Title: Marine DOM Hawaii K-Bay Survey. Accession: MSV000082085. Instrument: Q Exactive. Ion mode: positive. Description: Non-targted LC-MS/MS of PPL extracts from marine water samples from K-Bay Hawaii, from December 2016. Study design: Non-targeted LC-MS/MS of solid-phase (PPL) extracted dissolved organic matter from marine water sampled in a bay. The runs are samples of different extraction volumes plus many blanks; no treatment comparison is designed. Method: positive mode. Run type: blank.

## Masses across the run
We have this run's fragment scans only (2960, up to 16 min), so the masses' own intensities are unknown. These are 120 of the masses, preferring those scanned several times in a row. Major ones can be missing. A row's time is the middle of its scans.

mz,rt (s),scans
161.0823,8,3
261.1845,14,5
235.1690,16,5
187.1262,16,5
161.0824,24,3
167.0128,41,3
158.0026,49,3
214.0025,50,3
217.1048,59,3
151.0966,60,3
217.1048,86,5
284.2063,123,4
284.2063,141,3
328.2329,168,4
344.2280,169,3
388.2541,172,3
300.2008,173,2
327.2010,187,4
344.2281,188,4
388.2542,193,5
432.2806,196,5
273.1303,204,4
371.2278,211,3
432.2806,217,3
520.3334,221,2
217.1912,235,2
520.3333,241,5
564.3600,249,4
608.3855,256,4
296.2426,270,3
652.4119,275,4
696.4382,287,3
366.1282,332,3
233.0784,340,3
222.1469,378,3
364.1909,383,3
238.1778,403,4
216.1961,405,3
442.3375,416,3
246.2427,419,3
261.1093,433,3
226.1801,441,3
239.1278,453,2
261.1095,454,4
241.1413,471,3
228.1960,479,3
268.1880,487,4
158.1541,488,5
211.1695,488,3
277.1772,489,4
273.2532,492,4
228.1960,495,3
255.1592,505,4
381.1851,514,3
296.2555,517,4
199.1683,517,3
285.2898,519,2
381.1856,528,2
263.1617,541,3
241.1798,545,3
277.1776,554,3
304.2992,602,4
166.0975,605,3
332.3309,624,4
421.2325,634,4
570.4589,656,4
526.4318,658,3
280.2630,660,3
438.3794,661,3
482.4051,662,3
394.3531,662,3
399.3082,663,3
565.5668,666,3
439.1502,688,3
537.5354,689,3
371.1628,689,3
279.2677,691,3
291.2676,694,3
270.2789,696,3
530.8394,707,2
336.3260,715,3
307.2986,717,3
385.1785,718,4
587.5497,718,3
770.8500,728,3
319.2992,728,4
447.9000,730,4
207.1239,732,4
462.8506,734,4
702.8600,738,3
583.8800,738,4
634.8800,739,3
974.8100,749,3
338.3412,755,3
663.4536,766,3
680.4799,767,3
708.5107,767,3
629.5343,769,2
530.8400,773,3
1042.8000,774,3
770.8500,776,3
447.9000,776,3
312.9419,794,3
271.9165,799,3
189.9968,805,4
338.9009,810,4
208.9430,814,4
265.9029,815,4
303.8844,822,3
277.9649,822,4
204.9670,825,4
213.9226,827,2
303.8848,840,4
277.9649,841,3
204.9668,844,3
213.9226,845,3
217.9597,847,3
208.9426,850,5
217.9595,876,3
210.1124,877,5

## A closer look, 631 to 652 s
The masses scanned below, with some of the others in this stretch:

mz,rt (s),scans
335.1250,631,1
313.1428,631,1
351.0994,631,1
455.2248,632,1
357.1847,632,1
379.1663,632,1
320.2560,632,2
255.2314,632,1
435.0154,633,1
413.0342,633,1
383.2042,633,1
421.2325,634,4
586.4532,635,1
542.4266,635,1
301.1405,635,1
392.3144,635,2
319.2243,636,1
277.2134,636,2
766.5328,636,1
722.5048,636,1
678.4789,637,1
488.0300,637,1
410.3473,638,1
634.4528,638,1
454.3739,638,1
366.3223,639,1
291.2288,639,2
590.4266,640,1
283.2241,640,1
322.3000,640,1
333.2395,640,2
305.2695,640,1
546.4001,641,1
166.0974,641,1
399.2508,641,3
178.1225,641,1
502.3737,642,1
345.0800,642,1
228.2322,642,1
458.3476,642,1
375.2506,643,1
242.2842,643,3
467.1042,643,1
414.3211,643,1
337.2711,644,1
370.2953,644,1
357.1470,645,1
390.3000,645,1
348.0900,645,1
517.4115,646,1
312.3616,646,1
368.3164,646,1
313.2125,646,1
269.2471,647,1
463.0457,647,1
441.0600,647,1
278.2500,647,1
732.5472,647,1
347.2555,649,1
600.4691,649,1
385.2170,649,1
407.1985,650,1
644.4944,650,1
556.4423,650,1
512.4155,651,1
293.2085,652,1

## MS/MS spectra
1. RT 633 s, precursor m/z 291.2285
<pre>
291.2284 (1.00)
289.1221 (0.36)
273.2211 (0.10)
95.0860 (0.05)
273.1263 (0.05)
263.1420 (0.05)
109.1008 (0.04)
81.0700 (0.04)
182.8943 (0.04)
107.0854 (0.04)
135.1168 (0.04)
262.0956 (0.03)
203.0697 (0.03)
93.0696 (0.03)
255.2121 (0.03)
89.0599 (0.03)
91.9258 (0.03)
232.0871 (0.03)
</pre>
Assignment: Small ions: 109.1008 C8H13+, 95.0860 C7H11+, 89.0599 C4H9O2+, 81.0700 C6H9+. No formula scored well. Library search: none.

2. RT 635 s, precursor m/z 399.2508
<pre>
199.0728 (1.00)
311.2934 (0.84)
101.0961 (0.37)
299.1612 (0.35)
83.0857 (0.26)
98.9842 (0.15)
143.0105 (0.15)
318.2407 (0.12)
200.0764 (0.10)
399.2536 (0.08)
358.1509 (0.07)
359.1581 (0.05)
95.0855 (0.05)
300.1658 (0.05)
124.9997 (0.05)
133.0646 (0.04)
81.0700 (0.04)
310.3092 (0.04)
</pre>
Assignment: [M+H]+ of C18H39O7P, probably Tri(butoxyethyl)phosphate, CCCCOCCOP(=O)(OCCOCCCC)OCCOCCCC. Confidence 0.80. Class: Organic phosphoric acids and derivatives.
Candidates for C18H39O7P [M+H]+, with the chance of each:
- 0.80 Tri(butoxyethyl)phosphate, CCCCOCCOP(=O)(OCCOCCCC)OCCOCCCC
- 0.20 something else
Annotated peaks:
- 81.0700 C6H9+
- 83.0857 C6H11+
- 95.0855 C7H11+
- 98.9842 H4O4P+
- 101.0961 C6H13O+ (piece *CCOCCCC)
- 124.9997 C2H6O4P+
- 133.0646 C9H9O+
- 143.0105 C2H8O5P+
- 199.0728 C6H16O5P+
- 299.1612 C12H28O6P+ (piece *OP(=O)(OCCOCCCC)OCCOCCCC)
- 399.2536 C18H40O7P+ precursor

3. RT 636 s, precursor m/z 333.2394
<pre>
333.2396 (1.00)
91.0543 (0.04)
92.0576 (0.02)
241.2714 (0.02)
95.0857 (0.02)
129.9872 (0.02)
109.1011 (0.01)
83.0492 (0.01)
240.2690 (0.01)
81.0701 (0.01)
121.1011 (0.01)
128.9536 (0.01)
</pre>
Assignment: A weak lead: FA 19:2;O, C19H34O3, [M+Na]+. Confidence 0.58.
Annotated peaks:
- 81.0701 C6H9+
- 83.0492 C5H7O+
- 91.0543 C7H7+
- 95.0857 C7H11+
- 109.1011 C8H13+
- 121.1011 C9H13+
- 333.2396 C19H34NaO3+ precursor

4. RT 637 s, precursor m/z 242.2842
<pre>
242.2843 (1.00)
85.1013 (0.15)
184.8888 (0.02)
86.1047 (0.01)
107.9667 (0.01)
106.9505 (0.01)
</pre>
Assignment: Ion formula C16H36N+; adduct and structure open. Confidence 0.99. Class: Organonitrogen compounds.
Annotated peaks:
- 85.1013 C6H13+ loss of C10H23N
- 242.2843 C16H36N+ precursor

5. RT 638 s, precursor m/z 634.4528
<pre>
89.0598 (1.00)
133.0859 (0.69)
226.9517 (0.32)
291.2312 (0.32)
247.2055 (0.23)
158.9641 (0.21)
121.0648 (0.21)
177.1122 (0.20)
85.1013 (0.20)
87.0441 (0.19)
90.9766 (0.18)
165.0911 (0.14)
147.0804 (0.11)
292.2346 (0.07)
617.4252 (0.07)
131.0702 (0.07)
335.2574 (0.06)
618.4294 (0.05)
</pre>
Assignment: [M+NH4]+, C33H60O10, CCCCCCCCCc1ccc(OCCOCCOCCOCCOCCOCCOCCOCCOCCO)cc1, Nonoxynol-9 [level 2]. Compound class: Phenol ethers.
Annotated peaks:
- 85.1013 C6H13+ (piece *CCCCCC)
- 87.0441 C4H7O2+
- 89.0598 C4H9O2+ (piece *CCOCCO)
- 121.0648 C8H9O+
- 131.0702 C6H11O3+
- 133.0859 C6H13O3+ (piece *CCOCCOCCO)
- 147.0804 C10H11O+
- 165.0911 C10H13O2+
- 177.1122 C8H17O4+ (piece *CCOCCOCCOCCO)
- 247.2055 C17H27O+ (piece *CCOc1ccc(CCCCCCCCC)cc1)
- 291.2312 C19H31O2+ (piece *CCOCCOc1ccc(CCCCCCCCC)cc1)
- 335.2574 C21H35O3+ (piece *CCOCCOCCOc1ccc(CCCCCCCCC)cc1)
- 617.4252 C33H61O10+ loss of NH3

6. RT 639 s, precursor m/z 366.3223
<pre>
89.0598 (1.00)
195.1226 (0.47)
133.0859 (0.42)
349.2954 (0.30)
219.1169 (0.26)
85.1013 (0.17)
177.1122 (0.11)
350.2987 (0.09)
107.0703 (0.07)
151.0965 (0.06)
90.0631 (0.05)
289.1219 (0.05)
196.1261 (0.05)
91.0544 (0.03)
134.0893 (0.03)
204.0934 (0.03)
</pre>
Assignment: Ion C19H44NO5+, likely [M+NH4]+ of C19H40O5; structure open. Confidence 0.97. Class: Organooxygen compounds.
Candidates for C19H40O5 [M+NH4]+, with the chance of each:
- 0.49 2-[2-[2-(2-undecoxyethoxy)ethoxy]ethoxy]ethanol, CCCCCCCCCCCOCCOCCOCCOCCO
- 0.51 something else
Annotated peaks:
- 85.1013 C6H13+
- 107.0703 C4H11O3+
- 151.0965 C6H15O4+
- 195.1226 C8H19O5+ loss of C11H25N
- 349.2954 C19H41O5+ loss of NH3

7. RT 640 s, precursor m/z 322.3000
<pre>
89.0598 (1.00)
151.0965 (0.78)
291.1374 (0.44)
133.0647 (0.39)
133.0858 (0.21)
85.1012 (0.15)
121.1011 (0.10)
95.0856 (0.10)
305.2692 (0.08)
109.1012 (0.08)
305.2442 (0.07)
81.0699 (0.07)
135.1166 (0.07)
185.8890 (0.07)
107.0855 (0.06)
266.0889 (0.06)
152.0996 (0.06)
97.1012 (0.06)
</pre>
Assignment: Small ions: 121.1011 C9H13+, 109.1012 C8H13+, 107.0855 C8H11+, 97.1012 C7H13+, 95.0856 C7H11+, 89.0598 C4H9O2+, 85.1012 C6H13+, 81.0699 C6H9+. No formula scored well. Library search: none.

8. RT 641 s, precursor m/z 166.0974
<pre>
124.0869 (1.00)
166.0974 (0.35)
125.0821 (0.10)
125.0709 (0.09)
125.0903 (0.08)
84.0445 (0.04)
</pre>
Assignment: Ion C8H12N3O+, likely [M+H]+ of C8H11N3O; structure open. Confidence 0.89.
Candidates for C8H11N3O [M+H]+, with the chance of each:
- 0.09 N-(2,5-dimethylpyrimidin-4-yl)acetamide, CC(=O)Nc1nc(C)ncc1C (in silico)
- 0.04 CC(=O)Nc1cnc(C)nc1C (in silico)
- 0.04 CC(=O)Nc1nc(C)cnc1C (in silico)
- 0.83 something else
Annotated peaks:
- 124.0869 C6H10N3+ loss of C2H2O
- 125.0709 C6H9N2O+ loss of C2H3N
- 166.0974 C8H12N3O+ precursor

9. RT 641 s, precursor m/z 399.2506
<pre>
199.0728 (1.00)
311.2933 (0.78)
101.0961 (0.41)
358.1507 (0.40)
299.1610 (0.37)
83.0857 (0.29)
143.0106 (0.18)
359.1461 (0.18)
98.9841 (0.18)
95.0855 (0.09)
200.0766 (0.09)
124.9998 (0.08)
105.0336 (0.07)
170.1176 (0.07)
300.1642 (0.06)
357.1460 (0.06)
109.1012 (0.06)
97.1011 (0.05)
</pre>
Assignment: [M+H]+ of C18H39O7P, probably Tri(butoxyethyl)phosphate, CCCCOCCOP(=O)(OCCOCCCC)OCCOCCCC. Confidence 0.82. Class: Organic phosphoric acids and derivatives.
Candidates for C18H39O7P [M+H]+, with the chance of each:
- 0.82 Tri(butoxyethyl)phosphate, CCCCOCCOP(=O)(OCCOCCCC)OCCOCCCC
- 0.18 something else
Annotated peaks:
- 83.0857 C6H11+
- 95.0855 C7H11+
- 97.1011 C7H13+
- 98.9841 H4O4P+
- 101.0961 C6H13O+ (piece *CCOCCCC)
- 105.0336 C7H5O+
- 109.1012 C8H13+
- 124.9998 C2H6O4P+
- 143.0106 C2H8O5P+
- 199.0728 C6H16O5P+
- 299.1610 C12H28O6P+ (piece *OP(=O)(OCCOCCCC)OCCOCCCC)

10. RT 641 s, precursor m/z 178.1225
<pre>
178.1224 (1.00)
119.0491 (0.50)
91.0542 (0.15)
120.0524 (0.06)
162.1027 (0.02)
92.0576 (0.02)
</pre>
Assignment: Ion formula C11H16NO+; adduct and structure open. Confidence 0.96.
Annotated peaks:
- 91.0542 C7H7+ loss of C4H9NO
- 119.0491 C8H7O+ loss of C3H9N
- 178.1224 C11H16NO+ precursor

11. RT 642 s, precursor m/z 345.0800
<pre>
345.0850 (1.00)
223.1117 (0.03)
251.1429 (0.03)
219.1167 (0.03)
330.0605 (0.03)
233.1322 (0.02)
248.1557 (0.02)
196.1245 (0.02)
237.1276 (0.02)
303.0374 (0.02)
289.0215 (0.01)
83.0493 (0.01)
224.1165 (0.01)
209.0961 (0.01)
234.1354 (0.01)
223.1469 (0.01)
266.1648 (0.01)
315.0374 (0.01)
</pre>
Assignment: Small ions: 83.0493 C5H7O+. Candidate ion formulas, none certain: C20H19Cl2O+ 0.10. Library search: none.

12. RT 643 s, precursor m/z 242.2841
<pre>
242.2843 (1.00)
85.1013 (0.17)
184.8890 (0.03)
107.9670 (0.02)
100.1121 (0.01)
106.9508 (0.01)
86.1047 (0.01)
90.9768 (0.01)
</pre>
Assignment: Ion formula C16H36N+; adduct and structure open. Confidence 0.99. Class: Organonitrogen compounds.
Annotated peaks:
- 85.1013 C6H13+ loss of C10H23N
- 100.1121 C6H14N+ loss of C10H22
- 242.2843 C16H36N+ precursor

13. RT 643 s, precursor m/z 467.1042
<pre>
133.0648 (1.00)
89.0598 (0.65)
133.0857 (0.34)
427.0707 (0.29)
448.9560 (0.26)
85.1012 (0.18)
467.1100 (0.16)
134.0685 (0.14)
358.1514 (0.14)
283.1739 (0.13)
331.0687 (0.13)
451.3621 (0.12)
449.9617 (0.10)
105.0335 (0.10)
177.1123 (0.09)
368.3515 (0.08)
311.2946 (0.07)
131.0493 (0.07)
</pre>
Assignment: Small ions: 89.0598 C4H9O2+, 85.1012 C6H13+. No formula scored well. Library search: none.

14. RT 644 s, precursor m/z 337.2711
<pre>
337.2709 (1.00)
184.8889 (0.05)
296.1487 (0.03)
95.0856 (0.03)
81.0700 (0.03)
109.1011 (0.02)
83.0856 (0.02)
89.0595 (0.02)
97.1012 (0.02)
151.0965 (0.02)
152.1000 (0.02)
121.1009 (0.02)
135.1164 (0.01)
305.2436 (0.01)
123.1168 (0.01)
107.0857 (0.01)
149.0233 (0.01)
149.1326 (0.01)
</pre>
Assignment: Neutral losses: CH4O to 305.2436. Small ions: 135.1164 C10H15+, 123.1168 C9H15+, 121.1009 C9H13+, 109.1011 C8H13+, 107.0857 C8H11+, 97.1012 C7H13+, 95.0856 C7H11+, 89.0595 C4H9O2+, 83.0856 C6H11+, 81.0700 C6H9+. No formula scored well. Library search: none.

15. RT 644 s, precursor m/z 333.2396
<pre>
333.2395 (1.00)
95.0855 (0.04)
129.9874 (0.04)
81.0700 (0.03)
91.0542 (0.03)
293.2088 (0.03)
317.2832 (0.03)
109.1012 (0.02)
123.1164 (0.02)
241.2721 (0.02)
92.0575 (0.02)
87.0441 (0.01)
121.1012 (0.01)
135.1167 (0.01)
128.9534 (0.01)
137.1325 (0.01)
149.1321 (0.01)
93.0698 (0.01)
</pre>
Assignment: Ion formula C19H34NaO3+; adduct and structure open. This ion alone may not settle the call. Confidence 0.97.
Annotated peaks:
- 81.0700 C6H9+
- 87.0441 C4H7O2+
- 91.0542 C7H7+
- 93.0698 C7H9+
- 95.0855 C7H11+
- 109.1012 C8H13+
- 121.1012 C9H13+
- 123.1164 C9H15+
- 135.1167 C10H15+ loss of C9H19NaO3
- 137.1325 C10H17+ loss of C9H17NaO3
- 149.1321 C11H17+ loss of C8H17NaO3
- 293.2088 C16H30NaO3+ loss of C3H4
- 333.2395 C19H34NaO3+ precursor

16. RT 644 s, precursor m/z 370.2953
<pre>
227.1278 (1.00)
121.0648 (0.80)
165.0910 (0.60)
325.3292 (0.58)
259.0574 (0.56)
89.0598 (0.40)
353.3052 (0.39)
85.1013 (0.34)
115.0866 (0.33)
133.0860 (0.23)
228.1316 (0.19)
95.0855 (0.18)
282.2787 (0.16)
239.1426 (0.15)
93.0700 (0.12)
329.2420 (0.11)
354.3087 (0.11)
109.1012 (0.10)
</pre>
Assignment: Ion C21H40NO4+, likely [M+NH4]+ of C21H36O4; structure open. Confidence 0.99.
Annotated peaks:
- 85.1013 C6H13+
- 93.0700 C7H9+
- 95.0855 C7H11+
- 109.1012 C8H13+
- 121.0648 C8H9O+
- 165.0910 C10H13O2+
- 227.1278 C12H19O4+ loss of C9H21N
- 282.2787 C18H36NO+ loss of C3H4O3

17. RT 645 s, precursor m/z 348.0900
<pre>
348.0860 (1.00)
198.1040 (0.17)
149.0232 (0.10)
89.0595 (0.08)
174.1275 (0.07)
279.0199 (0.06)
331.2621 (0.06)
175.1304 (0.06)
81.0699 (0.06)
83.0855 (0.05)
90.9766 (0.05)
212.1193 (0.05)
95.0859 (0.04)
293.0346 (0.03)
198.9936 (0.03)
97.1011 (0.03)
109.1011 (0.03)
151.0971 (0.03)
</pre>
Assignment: Candidate ion formulas, none certain: C17H18NO5S+ 0.71. The first would be C17H17NO5S as [M+H]+. If C17H18NO5S+: fragments: 149.0232 C8H5O3+, 109.1011 C8H13+, 97.1011 C7H13+, 95.0859 C7H11+, 83.0855 C6H11+, 81.0699 C6H9+. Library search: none.

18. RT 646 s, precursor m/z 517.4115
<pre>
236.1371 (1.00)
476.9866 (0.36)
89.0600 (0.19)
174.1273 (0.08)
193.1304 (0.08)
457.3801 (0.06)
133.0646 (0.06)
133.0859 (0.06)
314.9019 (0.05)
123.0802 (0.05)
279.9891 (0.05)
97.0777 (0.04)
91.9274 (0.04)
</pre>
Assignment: Small ions: 174.1273 C12H16N+, 89.0600 C4H9O2+. No formula scored well. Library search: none.

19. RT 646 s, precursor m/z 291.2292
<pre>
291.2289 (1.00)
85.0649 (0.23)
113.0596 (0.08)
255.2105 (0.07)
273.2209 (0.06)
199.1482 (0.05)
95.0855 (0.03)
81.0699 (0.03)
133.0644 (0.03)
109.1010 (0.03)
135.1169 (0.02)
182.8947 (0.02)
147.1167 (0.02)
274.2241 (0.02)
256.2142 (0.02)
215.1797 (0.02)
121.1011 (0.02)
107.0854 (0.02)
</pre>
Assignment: Ion formula C17H32NaO2+; adduct and structure open. This ion alone may not settle the call. Confidence 0.95.
Annotated peaks:
- 81.0699 C6H9+
- 85.0649 C5H9O+
- 95.0855 C7H11+ loss of C10H21NaO2
- 107.0854 C8H11+
- 109.1010 C8H13+ loss of C9H19NaO2
- 113.0596 C6H9O2+ loss of C11H23Na
- 121.1011 C9H13+
- 135.1169 C10H15+
- 147.1167 C11H15+
- 291.2289 C17H32NaO2+ precursor

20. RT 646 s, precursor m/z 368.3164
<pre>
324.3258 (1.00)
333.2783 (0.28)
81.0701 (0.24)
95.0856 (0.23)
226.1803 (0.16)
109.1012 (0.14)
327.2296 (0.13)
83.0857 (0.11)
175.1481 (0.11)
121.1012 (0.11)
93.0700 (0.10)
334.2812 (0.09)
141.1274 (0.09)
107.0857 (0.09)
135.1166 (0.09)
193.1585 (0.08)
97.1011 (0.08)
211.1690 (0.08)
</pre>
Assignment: Ion formula C22H42NO3+; adduct and structure open. Confidence 0.99.
Annotated peaks:
- 81.0701 C6H9+
- 83.0857 C6H11+
- 93.0700 C7H9+
- 95.0856 C7H11+
- 97.1011 C7H13+
- 107.0857 C8H11+
- 109.1012 C8H13+
- 121.1012 C9H13+
- 135.1166 C10H15+
- 141.1274 C9H17O+
- 175.1481 C13H19+
- 193.1585 C13H21O+ loss of C9H21NO2
- 211.1690 C13H23O2+ loss of C9H19NO
- 226.1803 C13H24NO2+ loss of C9H18O
- 324.3258 C21H42NO+ loss of CO2
- 333.2783 C22H37O2+ loss of H2O + NH3

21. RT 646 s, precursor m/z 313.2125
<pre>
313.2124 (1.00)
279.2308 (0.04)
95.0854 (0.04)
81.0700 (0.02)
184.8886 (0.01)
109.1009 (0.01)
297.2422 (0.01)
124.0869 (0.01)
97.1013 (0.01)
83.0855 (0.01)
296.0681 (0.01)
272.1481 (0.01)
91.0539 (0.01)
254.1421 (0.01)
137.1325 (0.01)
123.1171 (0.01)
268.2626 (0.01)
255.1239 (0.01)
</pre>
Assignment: Ion formula C19H30NaO2+; adduct and structure open. This ion alone may not settle the call. Confidence 0.91.
Annotated peaks:
- 81.0700 C6H9+
- 83.0855 C6H11+
- 91.0539 C7H7+
- 95.0854 C7H11+
- 97.1013 C7H13+
- 109.1009 C8H13+
- 123.1171 C9H15+ loss of C10H15NaO2
- 137.1325 C10H17+ loss of C9H13NaO2
- 313.2124 C19H30NaO2+ precursor

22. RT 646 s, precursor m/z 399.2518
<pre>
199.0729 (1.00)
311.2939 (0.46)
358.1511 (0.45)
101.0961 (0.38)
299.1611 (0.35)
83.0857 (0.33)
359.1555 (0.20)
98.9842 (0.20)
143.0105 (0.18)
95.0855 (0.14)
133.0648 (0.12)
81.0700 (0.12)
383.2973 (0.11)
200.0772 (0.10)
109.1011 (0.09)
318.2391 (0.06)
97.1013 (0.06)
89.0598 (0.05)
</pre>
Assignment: [M+H]+ of C18H39O7P, probably Tri(butoxyethyl)phosphate, CCCCOCCOP(=O)(OCCOCCCC)OCCOCCCC. Confidence 0.80. Class: Organic phosphoric acids and derivatives.
Candidates for C18H39O7P [M+H]+, with the chance of each:
- 0.80 Tri(butoxyethyl)phosphate, CCCCOCCOP(=O)(OCCOCCCC)OCCOCCCC
- 0.20 something else
Annotated peaks:
- 81.0700 C6H9+
- 83.0857 C6H11+
- 89.0598 C4H9O2+
- 95.0855 C7H11+
- 97.1013 C7H13+
- 98.9842 H4O4P+
- 101.0961 C6H13O+ (piece *CCOCCCC)
- 109.1011 C8H13+
- 133.0648 C9H9O+
- 143.0105 C2H8O5P+
- 199.0729 C6H16O5P+
- 299.1611 C12H28O6P+ (piece *OP(=O)(OCCOCCCC)OCCOCCCC)

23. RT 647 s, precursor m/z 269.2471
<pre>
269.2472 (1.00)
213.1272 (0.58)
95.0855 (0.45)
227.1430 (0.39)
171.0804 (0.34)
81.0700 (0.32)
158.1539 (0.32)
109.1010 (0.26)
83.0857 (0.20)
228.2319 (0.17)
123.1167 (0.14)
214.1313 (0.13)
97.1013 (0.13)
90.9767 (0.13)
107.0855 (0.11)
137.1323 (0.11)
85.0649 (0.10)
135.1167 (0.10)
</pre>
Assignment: Ion formula C17H33O2+; adduct and structure open. Confidence 0.97.
Annotated peaks:
- 81.0700 C6H9+ loss of C11H24O2
- 83.0857 C6H11+ loss of C11H22O2
- 85.0649 C5H9O+ loss of C12H24O
- 95.0855 C7H11+ loss of C10H22O2
- 97.1013 C7H13+ loss of C10H20O2
- 107.0855 C8H11+
- 109.1010 C8H13+ loss of C9H20O2
- 123.1167 C9H15+ loss of C8H18O2
- 135.1167 C10H15+
- 137.1323 C10H17+ loss of C7H16O2
- 269.2472 C17H33O2+ precursor

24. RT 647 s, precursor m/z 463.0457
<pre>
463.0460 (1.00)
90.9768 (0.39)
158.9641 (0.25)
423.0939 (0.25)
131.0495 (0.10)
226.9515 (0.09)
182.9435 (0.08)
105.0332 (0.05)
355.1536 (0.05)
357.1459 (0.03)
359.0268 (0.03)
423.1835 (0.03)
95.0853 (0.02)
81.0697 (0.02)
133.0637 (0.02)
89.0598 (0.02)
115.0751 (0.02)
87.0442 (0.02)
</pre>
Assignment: Small ions: 95.0853 C7H11+, 89.0598 C4H9O2+, 81.0697 C6H9+. No formula scored well. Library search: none.

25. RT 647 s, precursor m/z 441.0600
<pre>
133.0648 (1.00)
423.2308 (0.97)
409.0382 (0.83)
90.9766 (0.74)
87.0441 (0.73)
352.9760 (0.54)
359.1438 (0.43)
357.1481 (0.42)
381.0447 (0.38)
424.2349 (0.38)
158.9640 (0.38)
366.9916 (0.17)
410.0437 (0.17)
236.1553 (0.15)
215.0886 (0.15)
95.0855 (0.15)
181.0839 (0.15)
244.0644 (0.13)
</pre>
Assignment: Small ions: 95.0855 C7H11+, 87.0441 C4H7O2+. No formula scored well. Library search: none.

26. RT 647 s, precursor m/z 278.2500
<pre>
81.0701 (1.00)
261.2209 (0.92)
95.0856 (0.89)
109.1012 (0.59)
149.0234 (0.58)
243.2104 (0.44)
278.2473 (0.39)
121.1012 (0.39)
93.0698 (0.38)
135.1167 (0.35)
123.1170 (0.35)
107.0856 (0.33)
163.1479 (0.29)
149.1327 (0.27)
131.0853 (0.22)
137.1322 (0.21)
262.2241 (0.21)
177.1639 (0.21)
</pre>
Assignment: Ion formula C18H32NO+; adduct and structure open. Confidence 0.94.
Annotated peaks:
- 81.0701 C6H9+ loss of C12H23NO
- 93.0698 C7H9+ loss of C11H23NO
- 95.0856 C7H11+ loss of C11H21NO
- 107.0856 C8H11+ loss of C10H21NO
- 109.1012 C8H13+ loss of C10H19NO
- 121.1012 C9H13+ loss of C9H19NO
- 123.1170 C9H15+ loss of C9H17NO
- 131.0853 C10H11+
- 135.1167 C10H15+ loss of C8H17NO
- 137.1322 C10H17+ loss of C8H15NO
- 149.1327 C11H17+ loss of C7H15NO
- 163.1479 C12H19+ loss of C6H13NO
- 177.1639 C13H21+ loss of C5H11NO
- 243.2104 C18H27+ loss of H2O + NH3
- 261.2209 C18H29O+ loss of NH3
- 278.2473 C18H32NO+ precursor

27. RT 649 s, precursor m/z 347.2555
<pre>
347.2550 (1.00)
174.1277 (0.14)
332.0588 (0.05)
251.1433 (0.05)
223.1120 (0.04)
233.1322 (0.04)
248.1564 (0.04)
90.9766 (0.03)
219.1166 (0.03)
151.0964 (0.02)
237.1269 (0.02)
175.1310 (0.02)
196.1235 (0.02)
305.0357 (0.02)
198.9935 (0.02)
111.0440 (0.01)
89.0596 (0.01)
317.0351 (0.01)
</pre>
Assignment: Ion formula probably C20H36NaO3+. This ion alone may not settle the call.

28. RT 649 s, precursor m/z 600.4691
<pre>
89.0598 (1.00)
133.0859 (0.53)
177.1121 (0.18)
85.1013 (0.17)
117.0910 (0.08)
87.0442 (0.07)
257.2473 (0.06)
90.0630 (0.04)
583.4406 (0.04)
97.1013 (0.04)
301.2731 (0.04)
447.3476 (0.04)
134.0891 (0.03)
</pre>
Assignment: Ion C30H66NO10+, likely [M+NH4]+ of C30H62O10; structure open. Confidence 0.97. Class: Organooxygen compounds.
Candidates for C30H62O10 [M+NH4]+, with the chance of each:
- 0.51 CCCCCCCCCCOCC(C)OCC(C)OCCOCCOCCOCCOCCOCCOCCO
- 0.03 Polidocanol, CCCCCCCCCCCCOCCOCCOCCOCCOCCOCCOCCOCCOCCO
- 0.46 something else
Annotated peaks:
- 85.1013 C6H13+
- 87.0442 C4H7O2+
- 89.0598 C4H9O2+
- 97.1013 C7H13+
- 117.0910 C6H13O2+
- 133.0859 C6H13O3+
- 177.1121 C8H17O4+
- 257.2473 C16H33O2+
- 583.4406 C30H63O10+ loss of NH3

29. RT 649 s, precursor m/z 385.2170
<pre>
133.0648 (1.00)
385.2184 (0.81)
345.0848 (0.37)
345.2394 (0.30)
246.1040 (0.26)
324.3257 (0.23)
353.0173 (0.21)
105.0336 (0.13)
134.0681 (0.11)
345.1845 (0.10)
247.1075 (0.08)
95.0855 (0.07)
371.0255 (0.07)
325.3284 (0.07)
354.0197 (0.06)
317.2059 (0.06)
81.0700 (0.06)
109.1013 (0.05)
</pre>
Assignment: Small ions: 109.1013 C8H13+, 95.0855 C7H11+, 81.0700 C6H9+. No formula scored well. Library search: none.

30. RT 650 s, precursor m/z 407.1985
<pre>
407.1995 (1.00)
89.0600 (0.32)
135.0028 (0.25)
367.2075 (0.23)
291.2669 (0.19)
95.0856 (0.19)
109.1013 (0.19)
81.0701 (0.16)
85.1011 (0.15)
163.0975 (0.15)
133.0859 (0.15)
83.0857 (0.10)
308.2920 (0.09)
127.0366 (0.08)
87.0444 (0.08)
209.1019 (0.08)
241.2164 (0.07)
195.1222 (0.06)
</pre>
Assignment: Small ions: 109.1013 C8H13+, 95.0856 C7H11+, 89.0600 C4H9O2+, 87.0444 C4H7O2+, 85.1011 C6H13+, 83.0857 C6H11+, 81.0701 C6H9+. No formula scored well. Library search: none.

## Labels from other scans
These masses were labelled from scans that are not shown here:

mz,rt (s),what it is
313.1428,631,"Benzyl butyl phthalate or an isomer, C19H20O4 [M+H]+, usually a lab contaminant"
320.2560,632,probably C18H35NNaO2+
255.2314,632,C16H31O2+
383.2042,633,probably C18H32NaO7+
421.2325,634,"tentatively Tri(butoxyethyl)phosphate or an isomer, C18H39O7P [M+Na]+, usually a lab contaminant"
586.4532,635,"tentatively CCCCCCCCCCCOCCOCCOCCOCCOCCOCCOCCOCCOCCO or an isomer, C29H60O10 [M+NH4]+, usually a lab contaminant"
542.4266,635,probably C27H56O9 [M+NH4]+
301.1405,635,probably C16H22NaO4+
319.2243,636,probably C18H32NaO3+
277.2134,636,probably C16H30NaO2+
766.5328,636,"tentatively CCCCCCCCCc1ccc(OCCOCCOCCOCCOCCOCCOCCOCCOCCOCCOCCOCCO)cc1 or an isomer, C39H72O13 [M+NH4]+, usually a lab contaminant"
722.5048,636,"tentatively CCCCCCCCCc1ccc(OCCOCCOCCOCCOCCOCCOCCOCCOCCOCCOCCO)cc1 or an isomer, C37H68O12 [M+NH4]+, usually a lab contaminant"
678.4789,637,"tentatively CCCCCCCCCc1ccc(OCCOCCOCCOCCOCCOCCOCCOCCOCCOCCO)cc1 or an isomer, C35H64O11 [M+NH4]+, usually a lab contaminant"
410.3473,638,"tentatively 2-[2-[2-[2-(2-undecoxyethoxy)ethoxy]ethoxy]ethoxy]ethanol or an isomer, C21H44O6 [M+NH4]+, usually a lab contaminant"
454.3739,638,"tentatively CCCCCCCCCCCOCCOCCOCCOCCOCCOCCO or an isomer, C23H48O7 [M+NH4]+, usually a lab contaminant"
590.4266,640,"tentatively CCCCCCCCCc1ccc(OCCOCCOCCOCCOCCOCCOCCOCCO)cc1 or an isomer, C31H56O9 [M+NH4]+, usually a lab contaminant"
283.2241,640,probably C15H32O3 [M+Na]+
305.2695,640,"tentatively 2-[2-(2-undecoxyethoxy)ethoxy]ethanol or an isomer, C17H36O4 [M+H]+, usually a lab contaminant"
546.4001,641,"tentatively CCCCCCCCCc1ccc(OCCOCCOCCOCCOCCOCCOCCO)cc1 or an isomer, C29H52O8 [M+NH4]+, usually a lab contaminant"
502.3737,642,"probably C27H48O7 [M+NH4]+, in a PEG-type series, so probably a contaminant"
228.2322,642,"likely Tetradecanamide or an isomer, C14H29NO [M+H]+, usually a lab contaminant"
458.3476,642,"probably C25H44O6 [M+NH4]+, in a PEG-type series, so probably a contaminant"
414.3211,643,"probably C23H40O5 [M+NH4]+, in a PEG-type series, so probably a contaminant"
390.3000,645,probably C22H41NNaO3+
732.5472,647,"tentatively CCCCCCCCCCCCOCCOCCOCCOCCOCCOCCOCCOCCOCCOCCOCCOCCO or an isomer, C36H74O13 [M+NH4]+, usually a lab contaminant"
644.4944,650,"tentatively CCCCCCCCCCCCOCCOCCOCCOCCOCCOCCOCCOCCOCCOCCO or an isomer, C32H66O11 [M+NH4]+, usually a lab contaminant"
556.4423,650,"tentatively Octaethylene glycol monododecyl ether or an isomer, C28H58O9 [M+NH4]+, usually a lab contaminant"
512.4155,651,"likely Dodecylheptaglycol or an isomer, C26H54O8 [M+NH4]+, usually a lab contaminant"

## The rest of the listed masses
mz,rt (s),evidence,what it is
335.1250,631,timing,"probably [M+Na]+ of the molecule that gives 313.1428 (Benzyl butyl phthalate or an isomer), usually a lab contaminant"
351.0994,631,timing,"probably [M+K]+ of the molecule that gives 313.1428 (Benzyl butyl phthalate or an isomer), usually a lab contaminant"
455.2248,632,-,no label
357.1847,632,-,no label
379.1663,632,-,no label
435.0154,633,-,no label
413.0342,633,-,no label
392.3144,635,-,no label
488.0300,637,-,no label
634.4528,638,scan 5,"putatively Nonoxynol-9, C33H60O10 [M+NH4]+, usually a lab contaminant"
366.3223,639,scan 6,probably C19H40O5 [M+NH4]+
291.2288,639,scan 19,probably C17H32NaO2+
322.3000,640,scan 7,no label
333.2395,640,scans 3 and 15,"tentatively FA 19:2;O, C19H34O3 [M+Na]+"
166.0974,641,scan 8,probably C8H11N3O [M+H]+
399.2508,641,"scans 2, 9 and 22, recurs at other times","likely Tri(butoxyethyl)phosphate, C18H39O7P [M+H]+, usually a lab contaminant (perhaps background, or a peak's tail)"
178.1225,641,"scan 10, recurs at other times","C11H16NO+ (perhaps background, or a peak's tail)"
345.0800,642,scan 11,no label
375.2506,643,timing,"probably [M+Na]+ of the molecule that gives 370.2953 (C21H36O4), in a PEG-type series, so probably a contaminant"
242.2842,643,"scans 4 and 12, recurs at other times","C16H36N+ (perhaps background, or a peak's tail)"
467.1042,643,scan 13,no label
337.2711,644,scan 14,no label
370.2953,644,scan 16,"probably C21H36O4 [M+NH4]+, in a PEG-type series, so probably a contaminant"
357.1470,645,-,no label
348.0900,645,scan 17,no label
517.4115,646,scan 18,no label
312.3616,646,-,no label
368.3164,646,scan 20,C22H42NO3+
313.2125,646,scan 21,probably C19H30NaO2+
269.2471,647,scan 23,C17H33O2+
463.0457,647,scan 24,no label
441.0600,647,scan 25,no label
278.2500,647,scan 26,C18H32NO+
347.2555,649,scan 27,tentatively C20H36NaO3+
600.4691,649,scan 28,"probably C30H62O10 [M+NH4]+, in a PEG-type series, so probably a contaminant"
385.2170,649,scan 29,no label
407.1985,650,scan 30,no label
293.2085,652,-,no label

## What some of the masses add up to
- At 631 s, 3 masses probably come from one molecule, Benzyl butyl phthalate or an isomer (C19H20O4), usually a lab contaminant: 313.1428 [M+H]+, 335.1250 [M+Na]+ and 351.0994 [M+K]+.
- At 644 s, 2 masses probably come from one molecule, C21H36O4, in a PEG-type series, so probably a contaminant: 370.2953 [M+NH4]+ and 375.2506 [M+Na]+.